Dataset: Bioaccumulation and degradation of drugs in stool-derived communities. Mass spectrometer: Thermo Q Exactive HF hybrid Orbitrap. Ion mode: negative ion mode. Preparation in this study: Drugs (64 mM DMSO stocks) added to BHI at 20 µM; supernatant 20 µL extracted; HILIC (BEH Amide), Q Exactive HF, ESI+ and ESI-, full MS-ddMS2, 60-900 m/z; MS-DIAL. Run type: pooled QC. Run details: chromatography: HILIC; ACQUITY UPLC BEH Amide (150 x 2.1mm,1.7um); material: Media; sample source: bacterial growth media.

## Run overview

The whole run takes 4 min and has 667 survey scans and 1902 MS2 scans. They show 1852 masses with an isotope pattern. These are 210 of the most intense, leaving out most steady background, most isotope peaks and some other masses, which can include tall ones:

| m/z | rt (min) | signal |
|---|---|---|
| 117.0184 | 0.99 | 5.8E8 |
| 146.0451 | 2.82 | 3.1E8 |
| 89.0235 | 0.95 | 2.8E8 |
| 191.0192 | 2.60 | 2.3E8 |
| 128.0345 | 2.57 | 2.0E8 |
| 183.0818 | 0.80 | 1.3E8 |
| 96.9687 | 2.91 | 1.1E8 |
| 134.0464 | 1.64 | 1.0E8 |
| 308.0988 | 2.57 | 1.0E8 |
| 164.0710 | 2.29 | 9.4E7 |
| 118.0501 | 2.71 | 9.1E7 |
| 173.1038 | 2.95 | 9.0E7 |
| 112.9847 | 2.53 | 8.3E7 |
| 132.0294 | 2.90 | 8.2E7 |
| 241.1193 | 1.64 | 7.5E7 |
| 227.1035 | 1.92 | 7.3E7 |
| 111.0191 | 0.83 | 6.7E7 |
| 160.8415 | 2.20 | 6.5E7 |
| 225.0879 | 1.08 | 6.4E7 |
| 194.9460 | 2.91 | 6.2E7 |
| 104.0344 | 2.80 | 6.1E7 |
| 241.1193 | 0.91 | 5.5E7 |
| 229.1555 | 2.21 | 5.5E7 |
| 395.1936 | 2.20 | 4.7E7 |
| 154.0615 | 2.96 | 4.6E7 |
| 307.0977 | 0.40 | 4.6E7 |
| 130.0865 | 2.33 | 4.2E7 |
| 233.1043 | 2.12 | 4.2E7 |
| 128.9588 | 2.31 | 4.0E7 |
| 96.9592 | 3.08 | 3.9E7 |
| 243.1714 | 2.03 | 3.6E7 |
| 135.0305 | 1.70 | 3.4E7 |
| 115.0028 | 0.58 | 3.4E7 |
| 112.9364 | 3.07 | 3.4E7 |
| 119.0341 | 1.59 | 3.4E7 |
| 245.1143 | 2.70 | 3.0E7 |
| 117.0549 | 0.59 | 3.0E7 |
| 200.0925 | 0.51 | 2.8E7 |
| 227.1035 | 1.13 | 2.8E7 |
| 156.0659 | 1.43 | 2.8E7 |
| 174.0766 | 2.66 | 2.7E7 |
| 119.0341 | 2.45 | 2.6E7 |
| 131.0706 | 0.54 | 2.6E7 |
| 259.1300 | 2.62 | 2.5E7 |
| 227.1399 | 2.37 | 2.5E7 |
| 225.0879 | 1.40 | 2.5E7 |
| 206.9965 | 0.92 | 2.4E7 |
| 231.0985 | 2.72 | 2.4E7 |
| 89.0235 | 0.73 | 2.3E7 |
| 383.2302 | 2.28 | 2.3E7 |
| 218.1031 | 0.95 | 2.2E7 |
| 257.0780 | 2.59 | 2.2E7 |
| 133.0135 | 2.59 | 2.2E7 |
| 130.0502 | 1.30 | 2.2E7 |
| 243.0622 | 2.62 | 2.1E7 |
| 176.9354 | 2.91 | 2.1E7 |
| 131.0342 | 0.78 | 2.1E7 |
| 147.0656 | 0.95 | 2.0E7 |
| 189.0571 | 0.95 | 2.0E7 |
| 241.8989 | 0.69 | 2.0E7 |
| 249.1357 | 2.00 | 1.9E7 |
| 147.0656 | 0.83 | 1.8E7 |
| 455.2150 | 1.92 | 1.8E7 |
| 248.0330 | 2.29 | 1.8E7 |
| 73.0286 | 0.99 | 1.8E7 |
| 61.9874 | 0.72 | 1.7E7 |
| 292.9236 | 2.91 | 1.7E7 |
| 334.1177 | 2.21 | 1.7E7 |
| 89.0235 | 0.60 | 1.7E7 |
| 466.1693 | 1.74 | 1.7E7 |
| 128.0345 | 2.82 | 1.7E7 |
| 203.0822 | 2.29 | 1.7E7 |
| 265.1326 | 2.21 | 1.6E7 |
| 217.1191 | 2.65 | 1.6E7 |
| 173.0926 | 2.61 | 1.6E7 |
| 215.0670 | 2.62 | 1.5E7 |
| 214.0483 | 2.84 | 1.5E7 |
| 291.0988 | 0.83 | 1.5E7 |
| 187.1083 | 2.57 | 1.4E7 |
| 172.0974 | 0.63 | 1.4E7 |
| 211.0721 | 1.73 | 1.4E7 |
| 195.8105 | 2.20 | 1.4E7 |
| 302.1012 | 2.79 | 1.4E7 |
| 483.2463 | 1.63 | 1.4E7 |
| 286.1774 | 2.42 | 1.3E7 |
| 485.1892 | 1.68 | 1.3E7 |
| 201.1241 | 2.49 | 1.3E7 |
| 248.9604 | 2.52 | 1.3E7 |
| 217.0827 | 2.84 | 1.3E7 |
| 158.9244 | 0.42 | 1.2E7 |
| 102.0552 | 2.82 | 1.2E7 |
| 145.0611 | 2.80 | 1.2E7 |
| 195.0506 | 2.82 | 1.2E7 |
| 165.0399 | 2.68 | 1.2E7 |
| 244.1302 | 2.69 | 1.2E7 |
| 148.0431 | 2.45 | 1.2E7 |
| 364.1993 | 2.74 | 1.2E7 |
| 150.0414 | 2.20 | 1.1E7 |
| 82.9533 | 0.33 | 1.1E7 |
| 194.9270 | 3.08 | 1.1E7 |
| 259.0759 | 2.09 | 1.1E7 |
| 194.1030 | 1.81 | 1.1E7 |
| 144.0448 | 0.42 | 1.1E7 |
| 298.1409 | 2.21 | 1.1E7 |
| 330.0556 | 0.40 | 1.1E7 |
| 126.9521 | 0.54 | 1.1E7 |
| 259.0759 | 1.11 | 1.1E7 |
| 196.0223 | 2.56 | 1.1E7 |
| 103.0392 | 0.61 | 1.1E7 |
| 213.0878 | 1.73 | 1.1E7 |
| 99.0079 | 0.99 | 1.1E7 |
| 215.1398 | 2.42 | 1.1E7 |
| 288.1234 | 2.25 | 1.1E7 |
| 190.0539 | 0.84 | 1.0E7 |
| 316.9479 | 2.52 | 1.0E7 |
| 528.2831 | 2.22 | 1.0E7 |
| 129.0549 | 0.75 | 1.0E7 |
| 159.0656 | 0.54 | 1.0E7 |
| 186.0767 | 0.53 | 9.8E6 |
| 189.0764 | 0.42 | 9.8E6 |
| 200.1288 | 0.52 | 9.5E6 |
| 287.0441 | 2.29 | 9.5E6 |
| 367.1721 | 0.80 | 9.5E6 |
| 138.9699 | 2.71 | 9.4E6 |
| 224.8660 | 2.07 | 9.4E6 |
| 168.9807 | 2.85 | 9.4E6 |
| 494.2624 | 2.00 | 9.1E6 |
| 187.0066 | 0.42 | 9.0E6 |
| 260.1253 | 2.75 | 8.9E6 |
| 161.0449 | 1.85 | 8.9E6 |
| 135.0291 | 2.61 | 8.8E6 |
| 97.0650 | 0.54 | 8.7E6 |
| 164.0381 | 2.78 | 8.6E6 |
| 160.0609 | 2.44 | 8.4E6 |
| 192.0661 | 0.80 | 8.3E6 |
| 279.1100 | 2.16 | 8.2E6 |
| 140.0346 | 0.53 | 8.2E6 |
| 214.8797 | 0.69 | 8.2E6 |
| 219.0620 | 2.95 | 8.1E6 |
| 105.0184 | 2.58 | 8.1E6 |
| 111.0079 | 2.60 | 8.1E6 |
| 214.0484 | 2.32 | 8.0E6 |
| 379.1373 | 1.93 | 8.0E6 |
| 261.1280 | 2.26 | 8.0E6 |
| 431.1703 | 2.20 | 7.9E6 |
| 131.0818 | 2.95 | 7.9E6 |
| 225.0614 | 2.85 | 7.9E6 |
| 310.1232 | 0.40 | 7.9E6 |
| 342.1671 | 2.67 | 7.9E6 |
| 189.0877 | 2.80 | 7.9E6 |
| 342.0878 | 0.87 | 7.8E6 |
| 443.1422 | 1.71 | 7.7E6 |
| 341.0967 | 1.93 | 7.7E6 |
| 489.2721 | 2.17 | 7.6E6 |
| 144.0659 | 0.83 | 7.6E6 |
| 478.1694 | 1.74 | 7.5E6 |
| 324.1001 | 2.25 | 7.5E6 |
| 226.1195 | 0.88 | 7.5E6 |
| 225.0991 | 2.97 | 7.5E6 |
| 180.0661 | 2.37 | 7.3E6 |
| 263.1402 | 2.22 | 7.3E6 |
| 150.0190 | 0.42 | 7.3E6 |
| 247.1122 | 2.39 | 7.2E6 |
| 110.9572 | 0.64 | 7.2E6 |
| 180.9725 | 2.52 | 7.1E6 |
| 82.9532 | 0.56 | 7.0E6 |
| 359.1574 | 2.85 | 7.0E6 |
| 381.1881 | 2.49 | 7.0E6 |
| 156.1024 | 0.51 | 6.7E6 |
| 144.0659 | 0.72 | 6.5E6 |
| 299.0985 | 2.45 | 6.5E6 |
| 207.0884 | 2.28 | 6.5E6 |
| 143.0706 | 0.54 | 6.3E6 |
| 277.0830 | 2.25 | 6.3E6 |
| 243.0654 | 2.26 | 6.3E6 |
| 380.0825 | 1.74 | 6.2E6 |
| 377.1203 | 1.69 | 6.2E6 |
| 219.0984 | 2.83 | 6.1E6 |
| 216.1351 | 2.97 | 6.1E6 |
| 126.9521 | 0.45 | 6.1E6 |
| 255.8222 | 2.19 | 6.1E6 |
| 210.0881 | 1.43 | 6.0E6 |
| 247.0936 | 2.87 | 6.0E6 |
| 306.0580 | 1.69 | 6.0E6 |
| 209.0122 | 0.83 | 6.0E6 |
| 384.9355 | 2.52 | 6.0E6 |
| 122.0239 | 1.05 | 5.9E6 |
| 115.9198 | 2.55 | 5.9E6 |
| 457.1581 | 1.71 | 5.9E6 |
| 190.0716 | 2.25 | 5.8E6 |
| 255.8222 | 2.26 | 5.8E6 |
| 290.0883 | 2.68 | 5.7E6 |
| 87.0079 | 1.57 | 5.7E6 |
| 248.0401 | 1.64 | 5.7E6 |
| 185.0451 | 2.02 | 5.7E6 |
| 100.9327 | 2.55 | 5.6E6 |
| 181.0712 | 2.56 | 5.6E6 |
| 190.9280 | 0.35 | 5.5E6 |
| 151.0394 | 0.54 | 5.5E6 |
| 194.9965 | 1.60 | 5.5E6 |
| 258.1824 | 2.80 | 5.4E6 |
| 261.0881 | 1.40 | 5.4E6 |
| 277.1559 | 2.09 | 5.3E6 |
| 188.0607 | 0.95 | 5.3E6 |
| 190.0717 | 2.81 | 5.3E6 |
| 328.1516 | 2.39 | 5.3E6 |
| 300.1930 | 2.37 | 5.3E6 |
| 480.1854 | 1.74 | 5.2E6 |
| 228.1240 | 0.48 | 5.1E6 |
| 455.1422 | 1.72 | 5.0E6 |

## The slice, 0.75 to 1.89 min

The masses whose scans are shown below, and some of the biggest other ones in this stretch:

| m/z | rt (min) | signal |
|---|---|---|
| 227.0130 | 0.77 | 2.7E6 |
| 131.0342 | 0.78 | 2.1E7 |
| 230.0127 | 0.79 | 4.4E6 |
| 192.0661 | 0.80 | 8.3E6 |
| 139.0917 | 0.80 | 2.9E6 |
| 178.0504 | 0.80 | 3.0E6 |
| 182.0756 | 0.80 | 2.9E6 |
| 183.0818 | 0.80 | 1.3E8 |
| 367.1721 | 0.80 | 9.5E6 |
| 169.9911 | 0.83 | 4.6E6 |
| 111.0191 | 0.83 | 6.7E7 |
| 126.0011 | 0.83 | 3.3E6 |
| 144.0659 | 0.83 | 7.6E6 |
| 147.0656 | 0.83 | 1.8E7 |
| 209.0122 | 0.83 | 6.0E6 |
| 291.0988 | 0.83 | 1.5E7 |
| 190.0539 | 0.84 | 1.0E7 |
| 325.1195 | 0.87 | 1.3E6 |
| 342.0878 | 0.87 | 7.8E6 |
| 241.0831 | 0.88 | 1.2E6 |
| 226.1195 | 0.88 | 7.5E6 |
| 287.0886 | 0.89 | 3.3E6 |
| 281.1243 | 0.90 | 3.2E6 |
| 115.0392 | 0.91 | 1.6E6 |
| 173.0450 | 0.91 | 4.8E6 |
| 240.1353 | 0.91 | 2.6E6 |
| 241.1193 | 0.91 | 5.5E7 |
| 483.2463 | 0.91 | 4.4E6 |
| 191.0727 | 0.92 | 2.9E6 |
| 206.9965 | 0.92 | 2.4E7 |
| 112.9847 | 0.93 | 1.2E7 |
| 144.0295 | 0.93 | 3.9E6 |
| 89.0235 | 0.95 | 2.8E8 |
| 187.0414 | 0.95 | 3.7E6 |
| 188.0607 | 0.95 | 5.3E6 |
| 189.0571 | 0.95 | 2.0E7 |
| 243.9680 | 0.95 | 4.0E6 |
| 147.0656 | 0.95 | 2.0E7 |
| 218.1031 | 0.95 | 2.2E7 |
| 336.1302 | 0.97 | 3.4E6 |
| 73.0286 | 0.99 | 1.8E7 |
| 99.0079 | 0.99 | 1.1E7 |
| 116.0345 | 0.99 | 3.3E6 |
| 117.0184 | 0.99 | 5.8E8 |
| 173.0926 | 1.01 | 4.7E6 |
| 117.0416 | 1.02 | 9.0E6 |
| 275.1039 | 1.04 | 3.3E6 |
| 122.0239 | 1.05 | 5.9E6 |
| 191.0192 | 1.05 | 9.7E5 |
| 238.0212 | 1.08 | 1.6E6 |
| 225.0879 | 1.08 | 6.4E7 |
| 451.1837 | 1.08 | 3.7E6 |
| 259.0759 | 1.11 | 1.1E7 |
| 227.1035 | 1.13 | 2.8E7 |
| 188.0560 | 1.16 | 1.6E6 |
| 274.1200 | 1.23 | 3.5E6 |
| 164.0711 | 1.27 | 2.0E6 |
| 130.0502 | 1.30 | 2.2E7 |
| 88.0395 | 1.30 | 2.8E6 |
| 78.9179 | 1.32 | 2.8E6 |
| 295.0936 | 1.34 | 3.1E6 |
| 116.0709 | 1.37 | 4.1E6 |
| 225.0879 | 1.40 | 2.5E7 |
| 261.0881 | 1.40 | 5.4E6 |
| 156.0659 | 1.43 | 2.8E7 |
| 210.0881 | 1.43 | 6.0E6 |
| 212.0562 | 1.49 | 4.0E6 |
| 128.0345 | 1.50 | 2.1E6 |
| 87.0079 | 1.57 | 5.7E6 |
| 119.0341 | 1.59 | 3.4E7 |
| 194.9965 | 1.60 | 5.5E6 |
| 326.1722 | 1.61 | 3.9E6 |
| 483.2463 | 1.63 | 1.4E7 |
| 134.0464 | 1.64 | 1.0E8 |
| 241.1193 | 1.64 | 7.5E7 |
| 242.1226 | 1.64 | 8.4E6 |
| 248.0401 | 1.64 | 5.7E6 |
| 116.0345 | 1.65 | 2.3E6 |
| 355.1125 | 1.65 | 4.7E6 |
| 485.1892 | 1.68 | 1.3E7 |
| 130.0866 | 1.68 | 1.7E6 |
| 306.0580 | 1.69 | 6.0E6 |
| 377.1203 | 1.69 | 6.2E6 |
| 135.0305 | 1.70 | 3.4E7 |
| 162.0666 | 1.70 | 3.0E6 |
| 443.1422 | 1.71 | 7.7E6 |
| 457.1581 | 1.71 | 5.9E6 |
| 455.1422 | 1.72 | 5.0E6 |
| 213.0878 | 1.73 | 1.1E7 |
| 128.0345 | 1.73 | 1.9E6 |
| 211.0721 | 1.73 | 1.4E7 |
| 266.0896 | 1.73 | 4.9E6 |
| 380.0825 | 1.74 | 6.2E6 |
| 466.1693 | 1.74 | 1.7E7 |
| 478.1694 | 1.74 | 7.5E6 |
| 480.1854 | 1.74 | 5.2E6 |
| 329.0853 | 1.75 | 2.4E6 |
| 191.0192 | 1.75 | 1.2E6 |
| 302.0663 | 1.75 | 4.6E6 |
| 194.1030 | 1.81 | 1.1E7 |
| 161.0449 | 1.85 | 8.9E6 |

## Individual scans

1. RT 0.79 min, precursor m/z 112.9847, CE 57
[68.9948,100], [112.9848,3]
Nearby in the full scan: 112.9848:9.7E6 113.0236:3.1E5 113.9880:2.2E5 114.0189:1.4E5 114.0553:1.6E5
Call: [M-H]- of C2HF3O2, probably Trifluoroacetic acid, O=C(O)C(F)(F)F. This scan alone may not settle the call.
Possible structures for C2HF3O2 [M-H]- (probability):
Trifluoroacetic acid, O=C(O)C(F)(F)F (0.77)
something else (0.23)
Annotated peaks:
112.9848 C2F3O2- (precursor)
68.9948 CF3- (CO2 lost)

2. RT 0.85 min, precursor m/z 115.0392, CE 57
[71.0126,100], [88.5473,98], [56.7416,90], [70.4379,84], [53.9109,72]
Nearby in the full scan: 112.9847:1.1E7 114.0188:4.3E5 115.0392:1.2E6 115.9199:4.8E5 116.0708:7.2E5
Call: Ion formula C5H7O3-; adduct and structure open. This scan alone may not settle the call. Some main peaks are unassigned, so the spectrum may be mixed.

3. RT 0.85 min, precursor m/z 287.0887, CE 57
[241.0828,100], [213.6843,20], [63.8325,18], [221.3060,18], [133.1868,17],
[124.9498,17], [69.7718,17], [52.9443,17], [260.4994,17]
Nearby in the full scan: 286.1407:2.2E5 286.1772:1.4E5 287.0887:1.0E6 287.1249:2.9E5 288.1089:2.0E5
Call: Best ion formula, uncertain: C9H20O8P-. Some main peaks are unassigned, so the spectrum may be mixed.

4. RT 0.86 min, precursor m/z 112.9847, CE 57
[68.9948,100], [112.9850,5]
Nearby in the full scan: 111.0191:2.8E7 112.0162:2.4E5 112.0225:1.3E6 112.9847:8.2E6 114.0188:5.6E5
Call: [M-H]- of C2HF3O2, probably Trifluoroacetic acid, O=C(O)C(F)(F)F. This scan alone may not settle the call.
Possible structures for C2HF3O2 [M-H]- (probability):
Trifluoroacetic acid, O=C(O)C(F)(F)F (0.77)
something else (0.23)
Annotated peaks:
112.9850 C2F3O2- (precursor)
68.9948 CF3- (CO2 lost)

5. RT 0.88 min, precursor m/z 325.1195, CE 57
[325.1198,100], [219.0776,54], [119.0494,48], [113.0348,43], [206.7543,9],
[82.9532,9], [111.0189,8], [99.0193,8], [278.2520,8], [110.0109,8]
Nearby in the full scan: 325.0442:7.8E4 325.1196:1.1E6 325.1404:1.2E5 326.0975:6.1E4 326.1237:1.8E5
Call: [M-H]- of C18H18N2O4; probably O=C1NC(Cc2ccc(O)cc2)C(=O)NC1Cc1ccc(O)cc1 or a near isomer.
Annotated peaks:
325.1198 C18H17N2O4- (precursor)
219.0776 C11H11N2O3-
119.0494 C8H7O-
113.0348 C4H5N2O2-
111.0189 C4H3N2O2-
99.0193 C3H3N2O2-

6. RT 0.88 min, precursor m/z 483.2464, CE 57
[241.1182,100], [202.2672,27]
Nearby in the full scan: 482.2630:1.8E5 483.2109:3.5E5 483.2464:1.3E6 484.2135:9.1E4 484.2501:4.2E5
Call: Best ion formula, uncertain: C22H35N4O8-. This ion alone may not settle the call.
Annotated peaks:
241.1182 C11H17N2O4-

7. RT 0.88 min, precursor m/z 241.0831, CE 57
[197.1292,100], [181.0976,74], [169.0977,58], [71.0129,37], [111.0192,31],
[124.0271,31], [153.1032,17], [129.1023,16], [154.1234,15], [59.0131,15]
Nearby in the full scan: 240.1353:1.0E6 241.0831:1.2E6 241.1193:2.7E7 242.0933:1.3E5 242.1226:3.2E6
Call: Best ion formula, uncertain: C8H18O6P-. This ion alone may not settle the call. The spectrum may be mixed.
Annotated peaks:
169.0977 C6H18O3P- (C2O3 lost)
71.0129 C3H3O2-
59.0131 C2H3O2-

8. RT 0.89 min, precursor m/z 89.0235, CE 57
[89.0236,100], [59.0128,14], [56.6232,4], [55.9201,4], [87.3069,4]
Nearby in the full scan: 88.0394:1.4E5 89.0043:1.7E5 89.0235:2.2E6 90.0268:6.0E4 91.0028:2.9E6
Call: Likely formula C3H6O3 ([M-H]-, ion C3H5O3-). This scan alone may not settle the call.
Possible structures for C3H6O3 [M-H]- (probability):
3-hydroxypropionic acid, O=C(O)CCO (0.05)
Methoxyacetic acid, COCC(=O)O (0.03)
3-(hydroxymethyl)oxiran-2-ol, OCC1OC1O (0.03)
something else (0.89)
Annotated peaks:
89.0236 C3H5O3- (precursor)
59.0128 C2H3O2- (CH2O lost)

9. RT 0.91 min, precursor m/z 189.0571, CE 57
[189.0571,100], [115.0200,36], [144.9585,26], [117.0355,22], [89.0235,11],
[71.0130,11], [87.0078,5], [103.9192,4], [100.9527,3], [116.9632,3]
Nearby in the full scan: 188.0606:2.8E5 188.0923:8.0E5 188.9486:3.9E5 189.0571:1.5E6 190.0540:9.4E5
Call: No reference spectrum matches. No formula scored well.

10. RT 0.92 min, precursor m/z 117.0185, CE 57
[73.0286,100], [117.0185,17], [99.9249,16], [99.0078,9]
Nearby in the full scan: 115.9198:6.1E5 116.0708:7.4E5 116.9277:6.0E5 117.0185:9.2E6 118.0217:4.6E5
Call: [M-H]- of C4H6O4, probably Succinic acid, O=C(O)CCC(=O)O.
Possible structures for C4H6O4 [M-H]- (probability):
Succinic acid, O=C(O)CCC(=O)O (0.75)
something else (0.25)
Annotated peaks:
117.0185 C4H5O4- (precursor)
99.0078 C4H3O3- (H2O lost)
73.0286 C3H5O2- (CO2 lost)

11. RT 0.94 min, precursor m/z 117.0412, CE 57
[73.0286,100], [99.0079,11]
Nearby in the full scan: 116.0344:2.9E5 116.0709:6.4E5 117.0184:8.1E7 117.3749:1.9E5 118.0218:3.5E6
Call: Best ion formula, uncertain: C2H5N4O2-. This scan alone may not settle the call. The spectrum may be mixed.
Possible structures for C2H6N4O2 [M-H]- (probability):
Biurea, NC(=O)NNC(N)=O (0.18)
something else (0.82)

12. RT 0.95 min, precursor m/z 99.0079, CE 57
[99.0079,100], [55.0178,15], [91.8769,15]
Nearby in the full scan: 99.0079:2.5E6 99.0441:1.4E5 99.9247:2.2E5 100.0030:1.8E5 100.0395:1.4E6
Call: Likely formula C4H4O3 ([M-H]-, ion C4H3O3-). This scan alone may not settle the call.
Possible structures for C4H4O3 [M-H]- (probability):
Succinic anhydride, O=C1CCC(=O)O1 (0.19)
something else (0.81)
Annotated peaks:
99.0079 C4H3O3- (precursor)
55.0178 C3H3O- (CO2 lost)

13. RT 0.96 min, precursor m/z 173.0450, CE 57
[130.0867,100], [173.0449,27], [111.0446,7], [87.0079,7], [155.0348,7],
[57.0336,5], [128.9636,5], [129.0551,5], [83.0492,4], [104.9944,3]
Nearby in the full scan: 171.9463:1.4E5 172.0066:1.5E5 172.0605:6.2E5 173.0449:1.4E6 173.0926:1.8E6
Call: Ion formula C7H9O5-; adduct and structure open. Some main peaks are unassigned, so the spectrum may be mixed. The spectrum may be mixed.

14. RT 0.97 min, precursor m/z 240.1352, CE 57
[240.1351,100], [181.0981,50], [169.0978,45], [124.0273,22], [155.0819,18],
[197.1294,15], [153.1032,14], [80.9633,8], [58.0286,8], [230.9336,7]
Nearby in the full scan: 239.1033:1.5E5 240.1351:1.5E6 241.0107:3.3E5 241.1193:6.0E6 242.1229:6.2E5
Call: [M-H]- of C11H19N3O3; a weak lead is CC(C)CC1NC(=O)C(CCC(N)=O)NC1=O or something close to it.
Annotated peaks:
240.1351 C11H18N3O3- (precursor)
197.1294 C10H17N2O2- (HNCO lost)
181.0981 C9H13N2O2- (C2H5NO lost)
169.0978 C8H13N2O2- (C3H5NO lost)
155.0819 C7H11N2O2- (C4H7NO lost)
153.1032 C8H13N2O- (C3H5NO2 lost)
58.0286 C2H4NO-

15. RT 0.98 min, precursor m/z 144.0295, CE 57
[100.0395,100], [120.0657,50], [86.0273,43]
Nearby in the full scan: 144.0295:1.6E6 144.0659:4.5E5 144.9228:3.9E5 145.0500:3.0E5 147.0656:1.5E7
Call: Best ion formula, uncertain: C5H6NO4-.
Annotated peaks:
100.0395 C4H6NO2- (CO2 lost)

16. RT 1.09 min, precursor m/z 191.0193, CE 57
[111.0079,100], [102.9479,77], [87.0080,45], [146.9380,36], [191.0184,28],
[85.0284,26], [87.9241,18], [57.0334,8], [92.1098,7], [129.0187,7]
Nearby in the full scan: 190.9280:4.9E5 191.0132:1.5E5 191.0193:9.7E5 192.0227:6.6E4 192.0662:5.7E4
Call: Putatively Citric acid (C6H8O7, [M-H]-): O=C(O)CC(O)(CC(=O)O)C(=O)O.
Annotated peaks:
191.0184 C6H7O7- (precursor)
129.0187 C5H5O4- (CH2O3 lost)
111.0079 C5H3O3- (CH4O4 lost)
87.0080 C3H3O3-
85.0284 C4H5O2-
57.0334 C3H5O-

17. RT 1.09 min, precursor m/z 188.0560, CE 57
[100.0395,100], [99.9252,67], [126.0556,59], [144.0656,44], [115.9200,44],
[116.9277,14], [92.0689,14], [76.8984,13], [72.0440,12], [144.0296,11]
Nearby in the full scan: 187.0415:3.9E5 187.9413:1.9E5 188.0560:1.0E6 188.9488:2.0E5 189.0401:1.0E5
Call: Ion formula C7H10NO5-; adduct and structure open.
Annotated peaks:
144.0656 C6H10NO3- (CO2 lost)
144.0296 C5H6NO4- (C2H4O lost)
126.0556 C6H8NO2- (CH2O3 lost)
100.0395 C4H6NO2- (C3H4O3 lost)
72.0440 C3H6NO-

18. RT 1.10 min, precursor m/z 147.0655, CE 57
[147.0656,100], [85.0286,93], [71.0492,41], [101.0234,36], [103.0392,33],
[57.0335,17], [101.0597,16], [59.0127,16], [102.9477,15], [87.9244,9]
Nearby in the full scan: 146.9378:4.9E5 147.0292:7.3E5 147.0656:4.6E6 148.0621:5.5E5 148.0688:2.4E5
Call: Best ion formula, uncertain: C6H11O4-.
Annotated peaks:
147.0656 C6H11O4- (precursor)
103.0392 C4H7O3- (C2H4O lost)
101.0597 C5H9O2- (CH2O2 lost)
101.0234 C4H5O3- (C2H6O lost)
85.0286 C4H5O2- (C2H6O2 lost)
71.0492 C4H7O- (C2H4O3 lost)
59.0127 C2H3O2- (C4H8O2 lost)
57.0335 C3H5O- (C3H6O3 lost)

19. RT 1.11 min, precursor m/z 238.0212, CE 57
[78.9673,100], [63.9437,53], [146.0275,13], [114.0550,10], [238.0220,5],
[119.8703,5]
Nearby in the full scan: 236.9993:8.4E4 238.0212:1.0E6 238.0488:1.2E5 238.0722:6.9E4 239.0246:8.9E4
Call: Likely formula C7H13NO4S2 ([M-H]-, ion C7H12NO4S2-). Class: Carboxylic acids and derivatives.
Possible structures for C7H13NO4S2 [M-H]- (probability):
CSSCC(NC(=O)C(C)O)C(=O)O (in silico) (0.08)
CSSCC(NC(C)C(=O)O)C(=O)O (in silico) (0.07)
something else (0.85)
Annotated peaks:
238.0220 C7H12NO4S2- (precursor)
146.0275 C5H8NO2S- (C2H4O2S lost)
114.0550 C5H8NO2-
78.9673 CH3S2-

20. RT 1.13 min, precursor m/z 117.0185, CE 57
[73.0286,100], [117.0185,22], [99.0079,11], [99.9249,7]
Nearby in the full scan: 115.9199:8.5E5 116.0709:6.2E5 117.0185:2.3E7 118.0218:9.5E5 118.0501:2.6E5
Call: Likely formula C4H6O4 ([M-H]-, ion C4H5O4-).
Possible structures for C4H6O4 [M-H]- (probability):
Succinic acid, O=C(O)CCC(=O)O (0.36)
something else (0.64)
Annotated peaks:
117.0185 C4H5O4- (precursor)
99.0079 C4H3O3- (H2O lost)
73.0286 C3H5O2- (CO2 lost)

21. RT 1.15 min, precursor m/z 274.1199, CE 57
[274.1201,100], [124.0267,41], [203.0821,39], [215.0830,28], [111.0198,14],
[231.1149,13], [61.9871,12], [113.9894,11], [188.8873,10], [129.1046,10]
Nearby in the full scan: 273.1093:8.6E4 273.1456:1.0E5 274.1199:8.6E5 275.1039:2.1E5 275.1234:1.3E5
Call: Ion formula C14H16N3O3-; adduct and structure open.
Annotated peaks:
274.1201 C14H16N3O3- (precursor)
231.1149 C13H15N2O2- (HNCO lost)
215.0830 C12H11N2O2- (C2H5NO lost)
203.0821 C11H11N2O2- (C3H5NO lost)
111.0198 C4H3N2O2-

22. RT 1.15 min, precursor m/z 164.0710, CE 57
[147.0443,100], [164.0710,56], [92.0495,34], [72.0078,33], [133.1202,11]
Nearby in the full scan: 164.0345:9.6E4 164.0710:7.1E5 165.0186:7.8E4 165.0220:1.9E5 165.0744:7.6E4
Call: C9H11NO2, seen as [M-H]-; assigned to Phenylalanine, NC(Cc1ccccc1)C(=O)O. Class: Carboxylic acids and derivatives.
Possible structures for C9H11NO2 [M-H]- (probability):
Phenylalanine, NC(Cc1ccccc1)C(=O)O (0.94)
something else (0.06)
Annotated peaks:
164.0710 C9H10NO2- (precursor)
147.0443 C9H7O2- (NH3 lost)
92.0495 C6H6N- (C3H4O2 lost)
72.0078 C2H2NO2- (C7H8 lost)

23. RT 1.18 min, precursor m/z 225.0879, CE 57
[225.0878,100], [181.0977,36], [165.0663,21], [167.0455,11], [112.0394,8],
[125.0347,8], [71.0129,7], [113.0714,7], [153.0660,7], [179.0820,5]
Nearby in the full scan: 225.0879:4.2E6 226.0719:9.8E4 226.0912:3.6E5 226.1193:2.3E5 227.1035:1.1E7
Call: Ion formula C10H13N2O4-; adduct and structure open.
Annotated peaks:
225.0878 C10H13N2O4- (precursor)
181.0977 C9H13N2O2- (CO2 lost)
179.0820 C9H11N2O2- (CH2O2 lost)
167.0455 C7H7N2O3- (C3H6O lost)
165.0663 C8H9N2O2- (C2H4O2 lost)
153.0660 C7H9N2O2- (C3H4O2 lost)
125.0347 C5H5N2O2-
113.0714 C5H9N2O-
112.0394 C5H6NO2-
71.0129 C3H3O2-

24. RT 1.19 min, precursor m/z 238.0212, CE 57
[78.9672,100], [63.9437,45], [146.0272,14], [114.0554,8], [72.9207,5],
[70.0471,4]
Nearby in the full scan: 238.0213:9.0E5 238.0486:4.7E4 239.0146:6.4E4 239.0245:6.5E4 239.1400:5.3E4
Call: Likely formula C7H13NO4S2 ([M-H]-, ion C7H12NO4S2-).
Possible structures for C7H13NO4S2 [M-H]- (probability):
CSSCC(NC(=O)C(C)O)C(=O)O (in silico) (0.08)
CSSCC(NC(C)C(=O)O)C(=O)O (in silico) (0.07)
something else (0.85)
Annotated peaks:
146.0272 C5H8NO2S- (C2H4O2S lost)
114.0554 C5H8NO2-
78.9672 CH3S2-

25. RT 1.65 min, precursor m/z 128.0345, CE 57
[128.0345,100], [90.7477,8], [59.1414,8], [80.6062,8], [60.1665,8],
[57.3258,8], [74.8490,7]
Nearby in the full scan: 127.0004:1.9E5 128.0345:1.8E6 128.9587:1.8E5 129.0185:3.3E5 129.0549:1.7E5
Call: Best ion formula, uncertain: C5H6NO3-. This scan alone may not settle the call.

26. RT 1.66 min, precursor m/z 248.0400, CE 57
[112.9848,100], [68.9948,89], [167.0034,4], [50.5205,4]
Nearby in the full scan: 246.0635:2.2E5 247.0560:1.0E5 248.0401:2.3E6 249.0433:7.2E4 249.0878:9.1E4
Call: [M+CF3COO]- of C5H5N5, probably Adenine, Nc1nc[nH]c2ncnc1-2. This ion alone may not settle the call.
Annotated peaks:
112.9848 C2F3O2-
68.9948 CF3-

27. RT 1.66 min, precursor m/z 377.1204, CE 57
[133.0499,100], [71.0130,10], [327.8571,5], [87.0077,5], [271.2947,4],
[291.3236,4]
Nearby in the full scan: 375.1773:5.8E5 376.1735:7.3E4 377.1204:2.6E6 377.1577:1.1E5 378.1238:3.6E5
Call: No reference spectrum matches. Tentative formulas, best first: C12H26O11P- 0.56; C14H21N2O10- 0.21. Assuming C12H26O11P-: assigned product ions: 133.0499 C5H9O4-, 87.0077 C3H3O3-, 71.0130 C3H3O2-.

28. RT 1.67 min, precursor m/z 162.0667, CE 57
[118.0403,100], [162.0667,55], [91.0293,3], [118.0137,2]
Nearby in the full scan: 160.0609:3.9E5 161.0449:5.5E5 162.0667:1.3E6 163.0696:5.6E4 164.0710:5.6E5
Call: Best ion formula, uncertain: C8H8N3O-.
Annotated peaks:
162.0667 C8H8N3O- (precursor)
118.0403 C6H4N3- (C2H4O lost)

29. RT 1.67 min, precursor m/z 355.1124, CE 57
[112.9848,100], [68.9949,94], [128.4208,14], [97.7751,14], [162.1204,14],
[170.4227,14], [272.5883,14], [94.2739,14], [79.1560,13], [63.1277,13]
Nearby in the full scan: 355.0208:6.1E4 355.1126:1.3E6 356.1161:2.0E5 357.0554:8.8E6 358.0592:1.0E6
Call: Ion formula C13H18F3N2O6-; adduct and structure open. This ion alone may not settle the call.
Annotated peaks:
112.9848 C2F3O2-
68.9949 CF3-

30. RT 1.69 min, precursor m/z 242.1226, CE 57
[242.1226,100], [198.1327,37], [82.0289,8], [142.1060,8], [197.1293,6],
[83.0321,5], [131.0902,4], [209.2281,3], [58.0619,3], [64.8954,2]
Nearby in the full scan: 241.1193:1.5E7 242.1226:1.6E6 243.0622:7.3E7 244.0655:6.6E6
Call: Ion formula C11H17N2O4-; adduct and structure open. The selected precursor is its M+1 isotope peak.

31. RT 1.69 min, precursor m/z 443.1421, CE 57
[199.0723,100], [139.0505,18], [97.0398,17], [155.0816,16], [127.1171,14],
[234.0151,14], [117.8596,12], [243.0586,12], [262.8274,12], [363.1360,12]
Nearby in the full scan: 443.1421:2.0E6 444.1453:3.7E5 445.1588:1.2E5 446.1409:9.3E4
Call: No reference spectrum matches. Tentative formulas, best first: C17H23N4O10- 0.36.

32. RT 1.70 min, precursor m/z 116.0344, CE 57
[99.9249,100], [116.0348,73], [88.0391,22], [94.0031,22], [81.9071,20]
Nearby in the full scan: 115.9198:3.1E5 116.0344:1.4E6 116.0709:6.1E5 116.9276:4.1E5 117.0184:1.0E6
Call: Ion formula C4H6NO3-; adduct and structure open. This scan alone may not settle the call.

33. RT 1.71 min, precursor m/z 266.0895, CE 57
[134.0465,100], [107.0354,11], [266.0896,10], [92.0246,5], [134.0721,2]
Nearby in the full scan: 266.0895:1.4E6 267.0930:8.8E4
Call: [M-H]- of C10H13N5O4, probably Adenosine, Nc1ncnc2c1ncn2C1OC(CO)C(O)C1O.
Possible structures for C10H13N5O4 [M-H]- (probability):
Adenosine, Nc1ncnc2c1ncn2C1OC(CO)C(O)C1O (0.78)
something else (0.22)
Annotated peaks:
266.0896 C10H12N5O4- (precursor)
134.0465 C5H4N5- deprotonated adenine
92.0246 C4H2N3-

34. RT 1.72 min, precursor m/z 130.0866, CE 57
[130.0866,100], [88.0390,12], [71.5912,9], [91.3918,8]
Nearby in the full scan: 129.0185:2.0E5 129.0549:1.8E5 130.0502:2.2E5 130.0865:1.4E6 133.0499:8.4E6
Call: Ion formula C6H12NO2-; adduct and structure open. This scan alone may not settle the call.

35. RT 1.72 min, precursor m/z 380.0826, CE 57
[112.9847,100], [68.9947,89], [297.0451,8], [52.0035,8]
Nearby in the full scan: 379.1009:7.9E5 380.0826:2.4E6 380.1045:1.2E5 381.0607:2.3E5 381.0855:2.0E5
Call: Appears at about the same time as scan 33, and together they fit one molecule, C10H13N5O4, as [M-H]- there and [M+CF3COO]- here. [M+CF3COO]- of C10H13N5O4, probably Adenosine, Nc1ncnc2c1ncn2C1OC(CO)C(O)C1O. This ion alone may not settle the call.
Annotated peaks:
112.9847 C2F3O2-
68.9947 CF3-

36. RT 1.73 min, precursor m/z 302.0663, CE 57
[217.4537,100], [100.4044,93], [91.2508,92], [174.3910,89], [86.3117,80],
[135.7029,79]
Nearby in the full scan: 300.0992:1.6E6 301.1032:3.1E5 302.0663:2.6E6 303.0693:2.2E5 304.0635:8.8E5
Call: Comes out with scan 33, and together they fit one molecule, C10H13N5O4, as [M-H]- there and [M+Cl]- here. So this ion is probably C10H13ClN5O4-.

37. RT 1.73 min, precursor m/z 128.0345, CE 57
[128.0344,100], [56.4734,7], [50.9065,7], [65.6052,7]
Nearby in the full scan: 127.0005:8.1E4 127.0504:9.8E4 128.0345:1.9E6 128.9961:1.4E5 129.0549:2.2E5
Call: Ion formula C5H6NO3-; adduct and structure open. This scan alone may not settle the call.

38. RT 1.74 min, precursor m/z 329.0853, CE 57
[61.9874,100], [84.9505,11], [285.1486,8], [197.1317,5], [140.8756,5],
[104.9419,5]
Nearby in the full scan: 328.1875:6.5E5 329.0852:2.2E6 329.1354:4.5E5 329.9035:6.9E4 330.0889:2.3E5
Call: Appears at about the same time as scan 33, and together they fit one molecule, C10H13N5O4, as [M-H]- there and [M+NO3]- here. Without that clue: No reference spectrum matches. Tentative formulas, best first: C8H18N4O8P- 0.29.

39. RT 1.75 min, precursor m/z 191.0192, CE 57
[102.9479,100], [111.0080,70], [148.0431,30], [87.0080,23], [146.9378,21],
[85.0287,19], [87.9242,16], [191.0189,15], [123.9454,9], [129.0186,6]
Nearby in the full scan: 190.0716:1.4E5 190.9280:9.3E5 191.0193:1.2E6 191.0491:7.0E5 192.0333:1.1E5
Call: [M-H]- of C6H8O7, probably Citric acid, O=C(O)CC(O)(CC(=O)O)C(=O)O. Some main peaks are unassigned, so the spectrum may be mixed. The spectrum may be mixed.

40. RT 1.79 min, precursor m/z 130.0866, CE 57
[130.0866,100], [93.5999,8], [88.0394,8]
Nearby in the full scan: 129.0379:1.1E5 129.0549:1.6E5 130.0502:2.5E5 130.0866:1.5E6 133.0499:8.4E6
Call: Best ion formula, uncertain: C6H12NO2-. This scan alone may not settle the call.

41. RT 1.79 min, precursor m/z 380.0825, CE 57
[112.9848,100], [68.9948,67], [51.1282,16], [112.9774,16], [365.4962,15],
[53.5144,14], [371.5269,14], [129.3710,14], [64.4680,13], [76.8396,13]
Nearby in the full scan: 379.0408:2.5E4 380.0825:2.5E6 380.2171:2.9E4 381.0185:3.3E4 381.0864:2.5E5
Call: Appears at about the same time as scan 33, and together they fit one molecule, C10H13N5O4, as [M-H]- there and [M+CF3COO]- here. [M+CF3COO]- of C10H13N5O4, probably Adenosine, Nc1ncnc2c1ncn2C1OC(CO)C(O)C1O. This ion alone may not settle the call.
Annotated peaks:
112.9848 C2F3O2-
68.9948 CF3-

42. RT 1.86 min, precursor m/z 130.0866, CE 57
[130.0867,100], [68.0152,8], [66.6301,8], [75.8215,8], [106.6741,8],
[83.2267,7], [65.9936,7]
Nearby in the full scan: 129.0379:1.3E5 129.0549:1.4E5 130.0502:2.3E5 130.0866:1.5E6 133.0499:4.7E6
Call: Ion formula C6H12NO2-; adduct and structure open. May be an in-source fragment.

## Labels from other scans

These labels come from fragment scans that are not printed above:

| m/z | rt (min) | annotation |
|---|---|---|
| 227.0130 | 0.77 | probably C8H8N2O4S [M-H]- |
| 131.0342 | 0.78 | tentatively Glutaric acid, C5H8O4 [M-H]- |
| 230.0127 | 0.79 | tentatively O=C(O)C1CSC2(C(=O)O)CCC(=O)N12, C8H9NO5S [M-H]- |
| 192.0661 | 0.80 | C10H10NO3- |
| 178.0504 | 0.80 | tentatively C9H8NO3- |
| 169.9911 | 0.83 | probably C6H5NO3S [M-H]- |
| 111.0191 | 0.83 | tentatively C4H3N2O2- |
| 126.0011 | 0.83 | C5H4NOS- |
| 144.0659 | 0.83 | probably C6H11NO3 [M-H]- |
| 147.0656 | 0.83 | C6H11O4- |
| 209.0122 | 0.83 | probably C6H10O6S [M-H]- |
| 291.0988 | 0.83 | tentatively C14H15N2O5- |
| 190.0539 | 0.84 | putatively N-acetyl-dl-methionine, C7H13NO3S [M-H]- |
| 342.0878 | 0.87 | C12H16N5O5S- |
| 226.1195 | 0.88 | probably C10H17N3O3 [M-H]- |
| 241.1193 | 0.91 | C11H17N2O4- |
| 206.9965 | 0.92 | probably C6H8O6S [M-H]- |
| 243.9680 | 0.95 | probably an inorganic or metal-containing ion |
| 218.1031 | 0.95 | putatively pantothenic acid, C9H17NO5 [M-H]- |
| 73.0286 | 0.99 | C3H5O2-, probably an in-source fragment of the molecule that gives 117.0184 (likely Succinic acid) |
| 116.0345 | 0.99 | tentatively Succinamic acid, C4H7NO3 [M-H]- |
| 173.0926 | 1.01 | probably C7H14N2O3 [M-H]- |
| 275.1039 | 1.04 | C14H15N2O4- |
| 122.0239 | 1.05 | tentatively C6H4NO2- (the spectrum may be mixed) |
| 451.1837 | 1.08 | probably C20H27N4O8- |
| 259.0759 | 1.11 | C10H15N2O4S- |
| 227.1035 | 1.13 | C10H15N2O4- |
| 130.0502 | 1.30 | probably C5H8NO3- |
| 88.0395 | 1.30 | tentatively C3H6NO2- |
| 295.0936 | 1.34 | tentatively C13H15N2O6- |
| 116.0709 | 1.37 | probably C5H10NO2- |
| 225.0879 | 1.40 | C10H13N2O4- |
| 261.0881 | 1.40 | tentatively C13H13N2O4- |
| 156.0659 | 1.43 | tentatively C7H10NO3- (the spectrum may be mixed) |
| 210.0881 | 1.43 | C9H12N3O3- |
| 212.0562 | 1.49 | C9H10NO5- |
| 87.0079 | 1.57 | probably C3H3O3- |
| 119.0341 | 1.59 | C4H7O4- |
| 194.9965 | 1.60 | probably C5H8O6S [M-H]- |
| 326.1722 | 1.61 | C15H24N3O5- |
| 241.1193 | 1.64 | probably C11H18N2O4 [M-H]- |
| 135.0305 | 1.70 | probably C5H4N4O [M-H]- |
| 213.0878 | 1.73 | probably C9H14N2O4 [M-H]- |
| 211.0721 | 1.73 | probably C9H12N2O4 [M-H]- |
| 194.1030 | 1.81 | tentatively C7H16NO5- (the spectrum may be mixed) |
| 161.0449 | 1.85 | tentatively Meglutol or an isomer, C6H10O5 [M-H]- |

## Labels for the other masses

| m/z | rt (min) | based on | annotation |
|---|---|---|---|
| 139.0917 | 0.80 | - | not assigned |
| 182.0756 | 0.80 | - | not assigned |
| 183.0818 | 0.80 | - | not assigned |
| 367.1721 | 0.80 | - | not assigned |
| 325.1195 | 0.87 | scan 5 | likely O=C1NC(Cc2ccc(O)cc2)C(=O)NC1Cc1ccc(O)cc1 or an isomer, C18H18N2O4 [M-H]- |
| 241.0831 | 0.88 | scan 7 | tentatively C8H18O6P- (the spectrum may be mixed) |
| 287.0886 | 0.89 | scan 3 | tentatively C9H20O8P- (the spectrum may be mixed) |
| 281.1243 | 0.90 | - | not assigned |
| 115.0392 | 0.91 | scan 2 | probably C5H7O3- (the spectrum may be mixed) |
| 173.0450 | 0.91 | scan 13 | probably C7H9O5- (the spectrum may be mixed) |
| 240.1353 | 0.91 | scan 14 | tentatively CC(C)CC1NC(=O)C(CCC(N)=O)NC1=O or an isomer, C11H19N3O3 [M-H]- |
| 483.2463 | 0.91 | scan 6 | tentatively C22H35N4O8- |
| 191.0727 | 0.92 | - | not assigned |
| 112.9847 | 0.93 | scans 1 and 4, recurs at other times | likely Trifluoroacetic acid, C2HF3O2 [M-H]-, usually a lab contaminant (perhaps background, or a peak's tail) |
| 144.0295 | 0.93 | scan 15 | tentatively C5H6NO4- |
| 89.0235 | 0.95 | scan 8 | probably C3H6O3 [M-H]- |
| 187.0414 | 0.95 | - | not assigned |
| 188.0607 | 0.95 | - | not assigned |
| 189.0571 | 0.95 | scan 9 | not assigned |
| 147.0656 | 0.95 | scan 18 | tentatively C6H11O4- |
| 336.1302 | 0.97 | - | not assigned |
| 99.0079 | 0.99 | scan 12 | probably C4H4O3 [M-H]- |
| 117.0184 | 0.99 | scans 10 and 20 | likely Succinic acid, C4H6O4 [M-H]- |
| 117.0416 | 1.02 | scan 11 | tentatively C2H5N4O2- (the spectrum may be mixed) |
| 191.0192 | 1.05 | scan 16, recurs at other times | putatively Citric acid, C6H8O7 [M-H]- (perhaps background, or a peak's tail) |
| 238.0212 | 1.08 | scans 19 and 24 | probably C7H13NO4S2 [M-H]- |
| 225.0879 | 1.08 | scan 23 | C10H13N2O4- |
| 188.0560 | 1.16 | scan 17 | C7H10NO5- |
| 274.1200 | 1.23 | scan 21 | C14H16N3O3- |
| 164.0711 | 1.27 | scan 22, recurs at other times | Phenylalanine, C9H11NO2 [M-H]- (perhaps background, or a peak's tail) |
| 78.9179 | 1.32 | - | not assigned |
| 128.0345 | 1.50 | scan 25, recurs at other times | tentatively C5H6NO3- (perhaps background, or a peak's tail) |
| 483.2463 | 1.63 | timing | probably [2M-H]- of the molecule that gives 241.1193 (C11H18N2O4) |
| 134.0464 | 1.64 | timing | probably [M-H]- of the molecule that gives 248.0401 (likely Adenine) |
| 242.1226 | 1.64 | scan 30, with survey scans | probably an isotope peak of 241.1193 |
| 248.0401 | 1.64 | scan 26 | likely Adenine, C5H5N5 [M+CF3COO]- |
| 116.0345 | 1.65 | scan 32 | probably C4H6NO3- |
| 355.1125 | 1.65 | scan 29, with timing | probably [M+CF3COO]- of the molecule that gives 241.1193 (C11H18N2O4) |
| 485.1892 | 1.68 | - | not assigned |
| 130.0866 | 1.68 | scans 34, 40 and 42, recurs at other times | probably C6H12NO2- (perhaps background, or a peak's tail) |
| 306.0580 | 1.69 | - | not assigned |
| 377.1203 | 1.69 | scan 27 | not assigned |
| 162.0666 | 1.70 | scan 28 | tentatively C8H8N3O- |
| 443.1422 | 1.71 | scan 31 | not assigned |
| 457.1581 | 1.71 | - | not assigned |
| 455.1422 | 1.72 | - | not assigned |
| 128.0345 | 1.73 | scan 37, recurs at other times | probably C5H6NO3- (perhaps background, or a peak's tail) |
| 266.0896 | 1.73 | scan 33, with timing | probably [M-H]- of the molecule that gives 380.0825 (likely Adenosine) |
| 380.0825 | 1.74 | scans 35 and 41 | likely Adenosine, C10H13N5O4 [M+CF3COO]- |
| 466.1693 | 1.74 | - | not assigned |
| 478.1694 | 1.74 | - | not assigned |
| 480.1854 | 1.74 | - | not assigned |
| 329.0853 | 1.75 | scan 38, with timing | probably [M+NO3]- of the molecule that gives 380.0825 (likely Adenosine) |
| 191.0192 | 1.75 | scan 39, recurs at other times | likely Citric acid, C6H8O7 [M-H]- (the spectrum may be mixed) (perhaps background, or a peak's tail) |
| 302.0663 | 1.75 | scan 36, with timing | probably [M+Cl]- of the molecule that gives 380.0825 (likely Adenosine) |

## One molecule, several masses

- At 0.99 min, 2 masses probably come from one molecule, likely Succinic acid (C4H6O4): 117.0184 [M-H]- and 73.0286 fragment.
- At 1.64 min, 2 masses probably come from one molecule, likely Adenine (C5H5N5): 248.0401 [M+CF3COO]- and 134.0464 [M-H]-.
- At 1.64 min, 3 masses probably come from one molecule, C11H18N2O4: 241.1193 [M-H]-, 355.1125 [M+CF3COO]- and 483.2463 [2M-H]-.
- At 1.74 min, 4 masses probably come from one molecule, likely Adenosine (C10H13N5O4): 380.0825 [M+CF3COO]-, 266.0896 [M-H]-, 302.0663 [M+Cl]- and 329.0853 [M+NO3]-.